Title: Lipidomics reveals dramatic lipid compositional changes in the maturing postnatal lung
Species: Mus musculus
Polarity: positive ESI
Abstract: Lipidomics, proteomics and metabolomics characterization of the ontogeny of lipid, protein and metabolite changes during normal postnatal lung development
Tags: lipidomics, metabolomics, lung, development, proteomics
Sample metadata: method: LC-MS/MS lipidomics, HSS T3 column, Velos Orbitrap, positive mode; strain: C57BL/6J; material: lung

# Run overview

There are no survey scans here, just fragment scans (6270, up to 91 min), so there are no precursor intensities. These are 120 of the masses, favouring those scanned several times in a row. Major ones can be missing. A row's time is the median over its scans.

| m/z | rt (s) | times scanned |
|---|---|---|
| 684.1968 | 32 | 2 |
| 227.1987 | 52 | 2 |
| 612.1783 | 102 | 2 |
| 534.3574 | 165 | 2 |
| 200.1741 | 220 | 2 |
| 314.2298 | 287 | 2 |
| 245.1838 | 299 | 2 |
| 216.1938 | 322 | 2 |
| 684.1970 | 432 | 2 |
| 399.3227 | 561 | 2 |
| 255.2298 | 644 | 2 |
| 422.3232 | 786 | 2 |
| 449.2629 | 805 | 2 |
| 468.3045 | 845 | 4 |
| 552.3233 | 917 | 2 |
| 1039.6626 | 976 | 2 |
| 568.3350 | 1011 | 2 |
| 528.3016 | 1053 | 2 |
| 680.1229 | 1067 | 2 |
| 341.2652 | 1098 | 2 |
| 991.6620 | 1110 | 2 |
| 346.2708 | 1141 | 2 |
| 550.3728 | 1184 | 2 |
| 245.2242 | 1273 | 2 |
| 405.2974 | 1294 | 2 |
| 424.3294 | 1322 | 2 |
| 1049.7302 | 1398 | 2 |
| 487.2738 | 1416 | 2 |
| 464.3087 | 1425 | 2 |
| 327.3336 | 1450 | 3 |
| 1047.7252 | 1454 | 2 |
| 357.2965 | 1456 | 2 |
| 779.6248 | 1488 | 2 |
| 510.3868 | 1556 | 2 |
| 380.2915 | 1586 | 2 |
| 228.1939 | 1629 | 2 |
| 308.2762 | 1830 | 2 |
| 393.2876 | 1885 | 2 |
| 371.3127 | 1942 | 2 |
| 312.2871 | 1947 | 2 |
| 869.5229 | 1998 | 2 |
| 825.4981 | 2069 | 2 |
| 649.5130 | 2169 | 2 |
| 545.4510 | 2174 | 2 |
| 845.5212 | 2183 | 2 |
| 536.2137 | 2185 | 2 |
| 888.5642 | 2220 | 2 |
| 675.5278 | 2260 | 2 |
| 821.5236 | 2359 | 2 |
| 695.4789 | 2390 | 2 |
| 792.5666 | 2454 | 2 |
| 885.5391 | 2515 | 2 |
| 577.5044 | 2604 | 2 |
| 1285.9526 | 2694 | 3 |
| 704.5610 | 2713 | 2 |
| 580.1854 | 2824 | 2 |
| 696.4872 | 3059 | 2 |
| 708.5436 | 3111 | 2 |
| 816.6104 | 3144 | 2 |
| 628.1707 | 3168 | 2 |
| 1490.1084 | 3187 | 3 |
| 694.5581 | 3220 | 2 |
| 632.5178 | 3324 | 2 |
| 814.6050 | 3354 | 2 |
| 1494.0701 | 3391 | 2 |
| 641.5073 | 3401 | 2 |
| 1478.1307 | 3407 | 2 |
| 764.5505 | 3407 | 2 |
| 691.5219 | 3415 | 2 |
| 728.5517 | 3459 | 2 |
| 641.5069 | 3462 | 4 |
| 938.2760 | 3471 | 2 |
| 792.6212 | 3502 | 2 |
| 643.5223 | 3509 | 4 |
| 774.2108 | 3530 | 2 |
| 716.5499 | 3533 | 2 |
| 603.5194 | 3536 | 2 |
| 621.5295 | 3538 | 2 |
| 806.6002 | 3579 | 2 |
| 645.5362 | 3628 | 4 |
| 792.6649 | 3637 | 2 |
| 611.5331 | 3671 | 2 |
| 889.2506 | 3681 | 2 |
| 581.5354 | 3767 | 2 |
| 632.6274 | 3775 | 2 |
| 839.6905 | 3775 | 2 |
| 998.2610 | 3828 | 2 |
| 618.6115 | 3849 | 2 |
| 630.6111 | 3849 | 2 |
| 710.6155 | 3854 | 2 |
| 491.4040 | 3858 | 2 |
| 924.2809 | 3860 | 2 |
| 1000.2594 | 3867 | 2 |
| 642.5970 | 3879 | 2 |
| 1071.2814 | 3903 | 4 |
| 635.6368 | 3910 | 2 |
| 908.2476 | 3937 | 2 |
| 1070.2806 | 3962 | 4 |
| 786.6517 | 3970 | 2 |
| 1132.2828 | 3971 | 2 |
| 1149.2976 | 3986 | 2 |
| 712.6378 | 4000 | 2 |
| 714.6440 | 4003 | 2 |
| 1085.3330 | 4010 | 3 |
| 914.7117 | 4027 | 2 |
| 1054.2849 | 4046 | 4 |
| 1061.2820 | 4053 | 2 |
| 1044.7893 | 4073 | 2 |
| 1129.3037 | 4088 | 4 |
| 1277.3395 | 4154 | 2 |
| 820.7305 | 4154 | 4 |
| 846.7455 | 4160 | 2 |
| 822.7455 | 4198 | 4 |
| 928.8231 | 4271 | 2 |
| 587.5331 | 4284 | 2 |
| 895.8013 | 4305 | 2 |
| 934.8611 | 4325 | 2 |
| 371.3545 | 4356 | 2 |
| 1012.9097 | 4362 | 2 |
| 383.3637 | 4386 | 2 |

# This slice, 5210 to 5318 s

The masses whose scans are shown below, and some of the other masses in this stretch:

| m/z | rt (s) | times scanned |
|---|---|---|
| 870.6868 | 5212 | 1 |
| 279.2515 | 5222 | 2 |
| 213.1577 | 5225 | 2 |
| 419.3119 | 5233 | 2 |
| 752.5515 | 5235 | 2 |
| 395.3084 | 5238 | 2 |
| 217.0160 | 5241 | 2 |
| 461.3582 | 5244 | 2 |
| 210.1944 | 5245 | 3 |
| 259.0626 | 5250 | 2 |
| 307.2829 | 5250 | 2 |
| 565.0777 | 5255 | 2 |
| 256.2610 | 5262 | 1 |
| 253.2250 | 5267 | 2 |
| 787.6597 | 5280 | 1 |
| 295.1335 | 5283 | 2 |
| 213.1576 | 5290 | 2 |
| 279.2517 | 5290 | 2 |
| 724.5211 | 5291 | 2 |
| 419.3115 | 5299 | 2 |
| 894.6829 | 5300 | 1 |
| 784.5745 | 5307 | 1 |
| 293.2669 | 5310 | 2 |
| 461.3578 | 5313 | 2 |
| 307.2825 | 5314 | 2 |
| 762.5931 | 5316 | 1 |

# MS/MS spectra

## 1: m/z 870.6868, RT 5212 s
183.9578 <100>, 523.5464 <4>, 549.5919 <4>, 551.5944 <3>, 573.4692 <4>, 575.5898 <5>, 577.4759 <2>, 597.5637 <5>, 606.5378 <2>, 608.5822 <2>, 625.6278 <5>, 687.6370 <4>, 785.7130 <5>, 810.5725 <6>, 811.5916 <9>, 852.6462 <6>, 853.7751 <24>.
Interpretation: Ion formula probably C50H97NO8P+. Much of the strong signal is not assigned to this ion.

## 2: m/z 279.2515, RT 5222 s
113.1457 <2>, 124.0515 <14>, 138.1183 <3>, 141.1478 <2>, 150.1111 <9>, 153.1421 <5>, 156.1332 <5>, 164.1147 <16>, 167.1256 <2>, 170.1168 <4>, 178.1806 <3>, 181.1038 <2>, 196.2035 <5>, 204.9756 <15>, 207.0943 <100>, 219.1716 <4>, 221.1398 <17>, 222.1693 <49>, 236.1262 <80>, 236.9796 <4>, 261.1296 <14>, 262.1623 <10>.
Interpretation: Ion formula probably C16H31N4+. A better scan would help confirm this. Much of the strong signal is not assigned to this ion.

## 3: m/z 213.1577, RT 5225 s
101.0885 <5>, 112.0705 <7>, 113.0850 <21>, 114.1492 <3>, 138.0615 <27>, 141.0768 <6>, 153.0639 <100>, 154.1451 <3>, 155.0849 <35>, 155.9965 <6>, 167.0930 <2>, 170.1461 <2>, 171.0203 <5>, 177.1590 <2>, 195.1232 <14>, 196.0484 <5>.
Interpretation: Composition C11H21N2O2+; not identified further. A better scan would help confirm this. Much of the strong signal is not assigned to this ion.

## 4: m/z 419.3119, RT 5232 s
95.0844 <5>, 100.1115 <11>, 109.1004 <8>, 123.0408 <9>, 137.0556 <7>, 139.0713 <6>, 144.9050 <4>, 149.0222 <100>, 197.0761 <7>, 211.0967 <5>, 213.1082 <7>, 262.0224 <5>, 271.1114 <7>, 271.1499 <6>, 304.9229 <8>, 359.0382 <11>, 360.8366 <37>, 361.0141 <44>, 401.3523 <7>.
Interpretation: Tentatively Diisononyl phthalate, CC(C)CCCCCCOC(=O)c1ccccc1C(=O)OCCCCCCC(C)C or a related isomer (C26H42O4, [M+H]+).

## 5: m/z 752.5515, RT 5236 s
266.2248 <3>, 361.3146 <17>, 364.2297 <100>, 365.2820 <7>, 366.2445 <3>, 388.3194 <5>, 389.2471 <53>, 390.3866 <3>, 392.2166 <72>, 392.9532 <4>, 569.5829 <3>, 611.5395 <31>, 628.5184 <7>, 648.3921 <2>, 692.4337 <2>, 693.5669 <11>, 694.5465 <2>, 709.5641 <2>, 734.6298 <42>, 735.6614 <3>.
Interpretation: Ion formula probably C43H79NO7P+.

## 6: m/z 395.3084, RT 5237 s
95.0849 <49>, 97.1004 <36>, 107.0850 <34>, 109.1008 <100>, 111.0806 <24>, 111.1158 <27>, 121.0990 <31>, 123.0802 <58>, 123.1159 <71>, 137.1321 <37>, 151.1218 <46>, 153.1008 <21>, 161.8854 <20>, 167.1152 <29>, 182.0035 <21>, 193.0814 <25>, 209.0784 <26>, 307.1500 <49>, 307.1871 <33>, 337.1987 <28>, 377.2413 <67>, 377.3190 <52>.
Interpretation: Low-mass fragments fit 153.1008 C8H13N2O+, 151.1218 C9H15N2+, 123.1159 C9H15+, 111.1158 C8H15+, 109.1008 C8H13+, 107.0850 C8H11+, 97.1004 C7H13+, 95.0849 C7H11+. No formula scored well. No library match.

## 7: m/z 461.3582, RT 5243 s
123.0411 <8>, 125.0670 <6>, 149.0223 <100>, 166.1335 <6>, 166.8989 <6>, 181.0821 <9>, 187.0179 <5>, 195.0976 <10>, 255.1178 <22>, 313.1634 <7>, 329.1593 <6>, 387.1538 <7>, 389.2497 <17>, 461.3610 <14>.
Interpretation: Ion C29H49O4+, likely [M+H]+ of C29H48O4; structure open. Likely class: Benzene and substituted derivatives.
Peak formulas, by exact mass: 149.0223 = C8H5O3+; 461.3610 = C29H49O4+ precursor
Possible structures for C29H48O4 [M+H]+ (probability): 1-O-decyl 2-O-undecyl benzene-1,2-dicarboxylate, CCCCCCCCCCCOC(=O)c1ccccc1C(=O)OCCCCCCCCCC, p=0.20; 2-henicosoxycarbonylbenzoic acid, CCCCCCCCCCCCCCCCCCCCCOC(=O)c1ccccc1C(=O)O, p=0.07; not listed, p=0.73

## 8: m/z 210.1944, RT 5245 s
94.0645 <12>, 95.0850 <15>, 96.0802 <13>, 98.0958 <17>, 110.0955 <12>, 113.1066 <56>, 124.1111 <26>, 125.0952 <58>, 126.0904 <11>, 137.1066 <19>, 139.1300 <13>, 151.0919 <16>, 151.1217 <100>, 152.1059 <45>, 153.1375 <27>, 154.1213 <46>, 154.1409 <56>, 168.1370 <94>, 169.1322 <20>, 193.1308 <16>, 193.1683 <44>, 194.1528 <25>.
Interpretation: Composition C12H24N3+; not identified further. A better scan would help confirm this.

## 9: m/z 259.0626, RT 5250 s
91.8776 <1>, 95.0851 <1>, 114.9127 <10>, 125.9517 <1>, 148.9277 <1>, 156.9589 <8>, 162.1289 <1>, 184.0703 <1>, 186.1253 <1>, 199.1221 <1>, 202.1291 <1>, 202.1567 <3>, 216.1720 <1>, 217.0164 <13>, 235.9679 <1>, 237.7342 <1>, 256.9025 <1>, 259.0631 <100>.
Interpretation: Precursor loses C3H6 to 217.0164. Low-mass fragments fit 95.0851 C7H11+. No formula scored well. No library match.

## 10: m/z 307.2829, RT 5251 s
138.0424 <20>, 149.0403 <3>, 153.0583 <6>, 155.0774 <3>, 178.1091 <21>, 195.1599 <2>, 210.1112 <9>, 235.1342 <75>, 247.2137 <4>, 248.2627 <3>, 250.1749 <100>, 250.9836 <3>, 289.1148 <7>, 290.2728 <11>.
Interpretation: Composition C18H35N4+; not identified further. A better scan would help confirm this. Much of the strong signal is not assigned to this ion.

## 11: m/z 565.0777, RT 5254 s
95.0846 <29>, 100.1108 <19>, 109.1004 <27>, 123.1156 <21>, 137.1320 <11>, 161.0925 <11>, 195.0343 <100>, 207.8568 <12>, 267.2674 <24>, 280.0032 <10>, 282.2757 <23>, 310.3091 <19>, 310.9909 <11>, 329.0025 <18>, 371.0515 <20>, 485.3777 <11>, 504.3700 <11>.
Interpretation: Tentatively dTDP-D-glucose, Cc1cn(C2CC(O)C(COP(=O)(O)OP(=O)(O)OC3OC(CO)C(O)C(O)C3O)O2)c(=O)[nH]c1=O or a related isomer (C16H26N2O16P2, [M+H]+). A better scan would help confirm this.
Peak formulas, by exact mass: 95.0846 = C7H11+; 100.1108 = C6H14N+; 109.1004 = C8H13+; 123.1156 = C9H15+; 137.1320 = C10H17+; 310.9909 = C5H13O11P2+; 329.0025 = C8H13NO9P2+•

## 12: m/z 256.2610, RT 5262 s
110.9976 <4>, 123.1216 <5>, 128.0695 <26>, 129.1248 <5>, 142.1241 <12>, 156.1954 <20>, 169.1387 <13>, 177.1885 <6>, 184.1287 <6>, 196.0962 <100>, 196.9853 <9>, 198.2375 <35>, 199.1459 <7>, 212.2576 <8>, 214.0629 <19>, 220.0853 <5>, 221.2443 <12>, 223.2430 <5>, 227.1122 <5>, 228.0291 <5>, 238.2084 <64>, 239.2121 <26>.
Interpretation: Ion formula probably C16H34NO+. Much of the strong signal is not assigned to this ion.

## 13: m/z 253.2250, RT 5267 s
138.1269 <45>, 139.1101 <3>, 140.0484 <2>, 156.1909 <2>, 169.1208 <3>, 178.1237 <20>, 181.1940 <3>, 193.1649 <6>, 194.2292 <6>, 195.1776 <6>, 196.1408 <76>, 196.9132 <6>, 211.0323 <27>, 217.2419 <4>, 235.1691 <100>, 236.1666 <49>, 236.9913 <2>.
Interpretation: Composition C15H29N2O+; not identified further. A better scan would help confirm this. Much of the strong signal is not assigned to this ion.

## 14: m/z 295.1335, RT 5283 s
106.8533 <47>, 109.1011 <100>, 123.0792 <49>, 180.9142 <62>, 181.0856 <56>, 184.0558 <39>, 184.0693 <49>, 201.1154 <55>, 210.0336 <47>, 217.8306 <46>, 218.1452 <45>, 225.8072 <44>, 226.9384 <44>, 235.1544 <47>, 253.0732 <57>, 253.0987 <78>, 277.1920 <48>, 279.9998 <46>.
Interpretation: Reads as siloxane background ion. A better scan would help confirm this.

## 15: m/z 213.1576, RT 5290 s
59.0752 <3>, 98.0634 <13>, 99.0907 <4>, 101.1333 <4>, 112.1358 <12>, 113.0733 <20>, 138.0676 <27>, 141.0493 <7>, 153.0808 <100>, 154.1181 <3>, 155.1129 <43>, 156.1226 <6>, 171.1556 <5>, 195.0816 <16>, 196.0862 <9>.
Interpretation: Composition C11H21N2O2+; not identified further. A better scan would help confirm this. Much of the strong signal is not assigned to this ion.

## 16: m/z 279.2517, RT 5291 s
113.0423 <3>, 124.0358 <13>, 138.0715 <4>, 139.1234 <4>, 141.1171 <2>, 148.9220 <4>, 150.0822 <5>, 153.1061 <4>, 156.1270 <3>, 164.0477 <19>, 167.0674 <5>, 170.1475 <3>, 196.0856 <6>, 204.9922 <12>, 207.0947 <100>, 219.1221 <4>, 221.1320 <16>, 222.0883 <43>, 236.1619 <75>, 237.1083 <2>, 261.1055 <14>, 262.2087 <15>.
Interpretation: Ion formula probably C16H31N4+. A better scan would help confirm this. Much of the strong signal is not assigned to this ion.

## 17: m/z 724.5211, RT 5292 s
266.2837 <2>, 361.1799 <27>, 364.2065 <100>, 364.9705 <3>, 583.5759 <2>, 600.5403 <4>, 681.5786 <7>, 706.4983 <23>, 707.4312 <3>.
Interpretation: Composition C41H75NO7P+; not identified further. A better scan would help confirm this.

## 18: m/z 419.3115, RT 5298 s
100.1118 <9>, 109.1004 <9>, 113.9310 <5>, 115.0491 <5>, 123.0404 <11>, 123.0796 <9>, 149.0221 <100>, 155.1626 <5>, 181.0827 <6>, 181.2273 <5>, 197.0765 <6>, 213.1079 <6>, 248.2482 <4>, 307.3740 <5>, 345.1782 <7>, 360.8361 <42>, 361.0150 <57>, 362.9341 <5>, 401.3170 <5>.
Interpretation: Tentatively Diisononyl phthalate, CC(C)CCCCCCOC(=O)c1ccccc1C(=O)OCCCCCCC(C)C or a related isomer (C26H42O4, [M+H]+).

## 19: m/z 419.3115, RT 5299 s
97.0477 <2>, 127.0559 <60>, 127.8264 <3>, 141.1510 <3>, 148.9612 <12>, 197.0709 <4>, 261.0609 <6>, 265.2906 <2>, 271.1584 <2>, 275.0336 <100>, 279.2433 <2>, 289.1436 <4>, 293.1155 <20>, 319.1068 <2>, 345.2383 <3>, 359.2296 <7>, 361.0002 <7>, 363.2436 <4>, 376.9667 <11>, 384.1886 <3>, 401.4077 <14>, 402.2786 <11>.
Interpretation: Ion formula probably C26H43O4+. A better scan would help confirm this. Much of the strong signal is not assigned to this ion.

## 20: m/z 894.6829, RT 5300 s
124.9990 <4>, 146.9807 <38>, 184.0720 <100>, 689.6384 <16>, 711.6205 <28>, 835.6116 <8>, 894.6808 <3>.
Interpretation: Likely the lipid PC 44:4 (C52H96NO8P, [M+H]+). A better scan would help confirm this.
Peak formulas, by exact mass: 184.0720 = C5H15NO4P+; 689.6384 = C45H85O4+; 894.6808 = C52H97NO8P+ precursor

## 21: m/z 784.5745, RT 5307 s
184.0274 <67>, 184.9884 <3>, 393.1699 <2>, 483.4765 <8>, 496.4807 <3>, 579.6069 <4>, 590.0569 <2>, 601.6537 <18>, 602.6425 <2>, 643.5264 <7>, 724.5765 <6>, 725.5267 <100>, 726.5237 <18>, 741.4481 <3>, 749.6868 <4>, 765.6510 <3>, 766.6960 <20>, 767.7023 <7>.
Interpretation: A weak lead: PE 37:0, C42H84NO8P, [M+Na]+. This ion alone may not settle the call.
Peak formulas, by exact mass: 643.5264 = C41H71O5+

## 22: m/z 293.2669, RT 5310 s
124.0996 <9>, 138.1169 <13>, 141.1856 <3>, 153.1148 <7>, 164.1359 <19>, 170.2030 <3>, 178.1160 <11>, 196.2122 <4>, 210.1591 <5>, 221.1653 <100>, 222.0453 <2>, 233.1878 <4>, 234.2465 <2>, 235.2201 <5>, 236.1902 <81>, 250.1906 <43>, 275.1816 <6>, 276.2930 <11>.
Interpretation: Composition C17H33N4+; not identified further. A better scan would help confirm this. Much of the strong signal is not assigned to this ion.

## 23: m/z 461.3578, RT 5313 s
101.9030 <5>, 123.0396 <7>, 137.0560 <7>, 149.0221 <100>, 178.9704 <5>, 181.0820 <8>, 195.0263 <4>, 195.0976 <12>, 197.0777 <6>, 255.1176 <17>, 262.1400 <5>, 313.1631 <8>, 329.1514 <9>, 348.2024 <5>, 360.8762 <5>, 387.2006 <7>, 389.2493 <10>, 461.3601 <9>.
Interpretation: Ion C29H49O4+, likely [M+H]+ of C29H48O4; structure open. Likely class: Benzene and substituted derivatives.
Peak formulas, by exact mass: 149.0221 = C8H5O3+; 461.3601 = C29H49O4+ precursor
Possible structures for C29H48O4 [M+H]+ (probability): 1-O-decyl 2-O-undecyl benzene-1,2-dicarboxylate, CCCCCCCCCCCOC(=O)c1ccccc1C(=O)OCCCCCCCCCC, p=0.20; 2-henicosoxycarbonylbenzoic acid, CCCCCCCCCCCCCCCCCCCCCOC(=O)c1ccccc1C(=O)O, p=0.07; not listed, p=0.73

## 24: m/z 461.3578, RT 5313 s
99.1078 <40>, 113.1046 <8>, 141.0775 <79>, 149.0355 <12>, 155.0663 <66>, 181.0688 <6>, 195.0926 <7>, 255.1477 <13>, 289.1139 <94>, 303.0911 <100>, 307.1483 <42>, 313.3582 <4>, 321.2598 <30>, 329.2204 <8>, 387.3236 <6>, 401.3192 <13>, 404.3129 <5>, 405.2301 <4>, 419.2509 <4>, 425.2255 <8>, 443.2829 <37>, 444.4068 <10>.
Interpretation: Ion formula probably C29H49O4+. A better scan would help confirm this. Much of the strong signal is not assigned to this ion.

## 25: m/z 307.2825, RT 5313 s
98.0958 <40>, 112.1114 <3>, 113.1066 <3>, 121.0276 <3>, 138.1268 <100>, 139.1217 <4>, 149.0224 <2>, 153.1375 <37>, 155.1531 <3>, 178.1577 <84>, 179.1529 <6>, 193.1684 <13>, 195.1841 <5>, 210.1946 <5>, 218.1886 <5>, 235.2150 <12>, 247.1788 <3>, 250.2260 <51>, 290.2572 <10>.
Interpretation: Ion C18H35N4+, likely [M+H]+ of C18H34N4; structure open.
Peak formulas, by exact mass: 98.0958 = C6H12N+; 138.1268 = C9H16N+; 153.1375 = C9H17N2+; 178.1577 = C12H20N+; 179.1529 = C11H19N2+; 193.1684 = C12H21N2+; 195.1841 = C12H23N2+; 210.1946 = C12H24N3+ (loss of C6H11N); 218.1886 = C15H24N+ (loss of C3H11N3); 235.2150 = C15H27N2+ (loss of C3H8N2); 250.2260 = C15H28N3+ (loss of C3H7N); 290.2572 = C18H32N3+ (loss of NH3)
Possible structures for C18H34N4 [M+H]+ (probability): CC1(C)CC(=NN=C2CC(C)(C)NC(C)(C)C2)CC(C)(C)N1, p=0.22; CCC1CC(=NN=C2CC(C)(C)NC(C)(C)C2)CC(C)(C)N1, p=0.09; not listed, p=0.69

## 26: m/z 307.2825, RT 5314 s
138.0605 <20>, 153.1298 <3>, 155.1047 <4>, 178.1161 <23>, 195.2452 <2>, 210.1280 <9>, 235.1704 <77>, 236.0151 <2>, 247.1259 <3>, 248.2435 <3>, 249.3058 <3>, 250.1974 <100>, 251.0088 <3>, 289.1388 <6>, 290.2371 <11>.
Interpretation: Composition C18H35N4+; not identified further. A better scan would help confirm this. Much of the strong signal is not assigned to this ion.

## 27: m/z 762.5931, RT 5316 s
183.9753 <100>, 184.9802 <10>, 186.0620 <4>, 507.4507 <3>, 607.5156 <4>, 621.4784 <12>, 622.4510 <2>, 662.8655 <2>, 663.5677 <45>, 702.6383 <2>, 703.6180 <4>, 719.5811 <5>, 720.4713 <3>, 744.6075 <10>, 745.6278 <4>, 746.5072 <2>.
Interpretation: Ion formula probably C42H85NO8P+. Likely class: Glycerophospholipids.
Peak formulas, by exact mass: 663.5677 = C41H78NO3P+•

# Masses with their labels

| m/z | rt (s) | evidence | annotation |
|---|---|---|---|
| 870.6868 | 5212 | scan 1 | tentatively C50H97NO8P+ (the spectrum may be mixed) |
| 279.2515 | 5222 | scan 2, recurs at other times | tentatively C16H31N4+ (the spectrum may be mixed) (perhaps background, or a peak's tail) |
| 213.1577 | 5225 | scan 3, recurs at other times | probably C11H21N2O2+ (the spectrum may be mixed) (perhaps background, or a peak's tail) |
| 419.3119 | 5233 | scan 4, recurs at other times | tentatively Diisononyl phthalate or an isomer, C26H42O4 [M+H]+, usually a lab contaminant (perhaps background, or a peak's tail) |
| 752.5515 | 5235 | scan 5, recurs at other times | tentatively C43H79NO7P+ (perhaps background, or a peak's tail) |
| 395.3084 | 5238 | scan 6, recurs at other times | no label (perhaps background, or a peak's tail) |
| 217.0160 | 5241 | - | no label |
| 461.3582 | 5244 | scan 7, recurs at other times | probably C29H48O4 [M+H]+ (perhaps background, or a peak's tail) |
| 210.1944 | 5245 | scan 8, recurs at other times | probably C12H24N3+ (perhaps background, or a peak's tail) |
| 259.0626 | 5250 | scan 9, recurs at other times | no label (perhaps background, or a peak's tail) |
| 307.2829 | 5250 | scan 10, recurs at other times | probably C18H35N4+ (the spectrum may be mixed) (perhaps background, or a peak's tail) |
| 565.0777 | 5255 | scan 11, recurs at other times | tentatively dTDP-D-glucose or an isomer, C16H26N2O16P2 [M+H]+ (perhaps background, or a peak's tail) |
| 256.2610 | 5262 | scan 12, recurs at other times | tentatively C16H34NO+ (the spectrum may be mixed) (perhaps background, or a peak's tail) |
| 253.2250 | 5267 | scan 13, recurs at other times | probably C15H29N2O+ (the spectrum may be mixed) (perhaps background, or a peak's tail) |
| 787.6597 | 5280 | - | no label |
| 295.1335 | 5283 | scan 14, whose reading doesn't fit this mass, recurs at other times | no label (perhaps background, or a peak's tail) |
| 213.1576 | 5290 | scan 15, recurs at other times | probably C11H21N2O2+ (the spectrum may be mixed) (perhaps background, or a peak's tail) |
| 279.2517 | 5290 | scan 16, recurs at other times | tentatively C16H31N4+ (the spectrum may be mixed) (perhaps background, or a peak's tail) |
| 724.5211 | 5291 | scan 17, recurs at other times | probably C41H75NO7P+ (perhaps background, or a peak's tail) |
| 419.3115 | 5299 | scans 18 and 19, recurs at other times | tentatively Diisononyl phthalate or an isomer, C26H42O4 [M+H]+, usually a lab contaminant (perhaps background, or a peak's tail) |
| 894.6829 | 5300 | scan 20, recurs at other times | likely PC 44:4, C52H96NO8P [M+H]+ (perhaps background, or a peak's tail) |
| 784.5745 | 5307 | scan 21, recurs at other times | tentatively PE 37:0, C42H84NO8P [M+Na]+ (perhaps background, or a peak's tail) |
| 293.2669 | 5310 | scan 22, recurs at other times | probably C17H33N4+ (the spectrum may be mixed) (perhaps background, or a peak's tail) |
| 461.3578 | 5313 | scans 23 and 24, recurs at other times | probably C29H48O4 [M+H]+ (perhaps background, or a peak's tail) |
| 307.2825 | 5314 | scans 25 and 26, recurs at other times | probably C18H34N4 [M+H]+ (perhaps background, or a peak's tail) |
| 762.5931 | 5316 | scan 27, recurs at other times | tentatively C42H85NO8P+ (perhaps background, or a peak's tail) |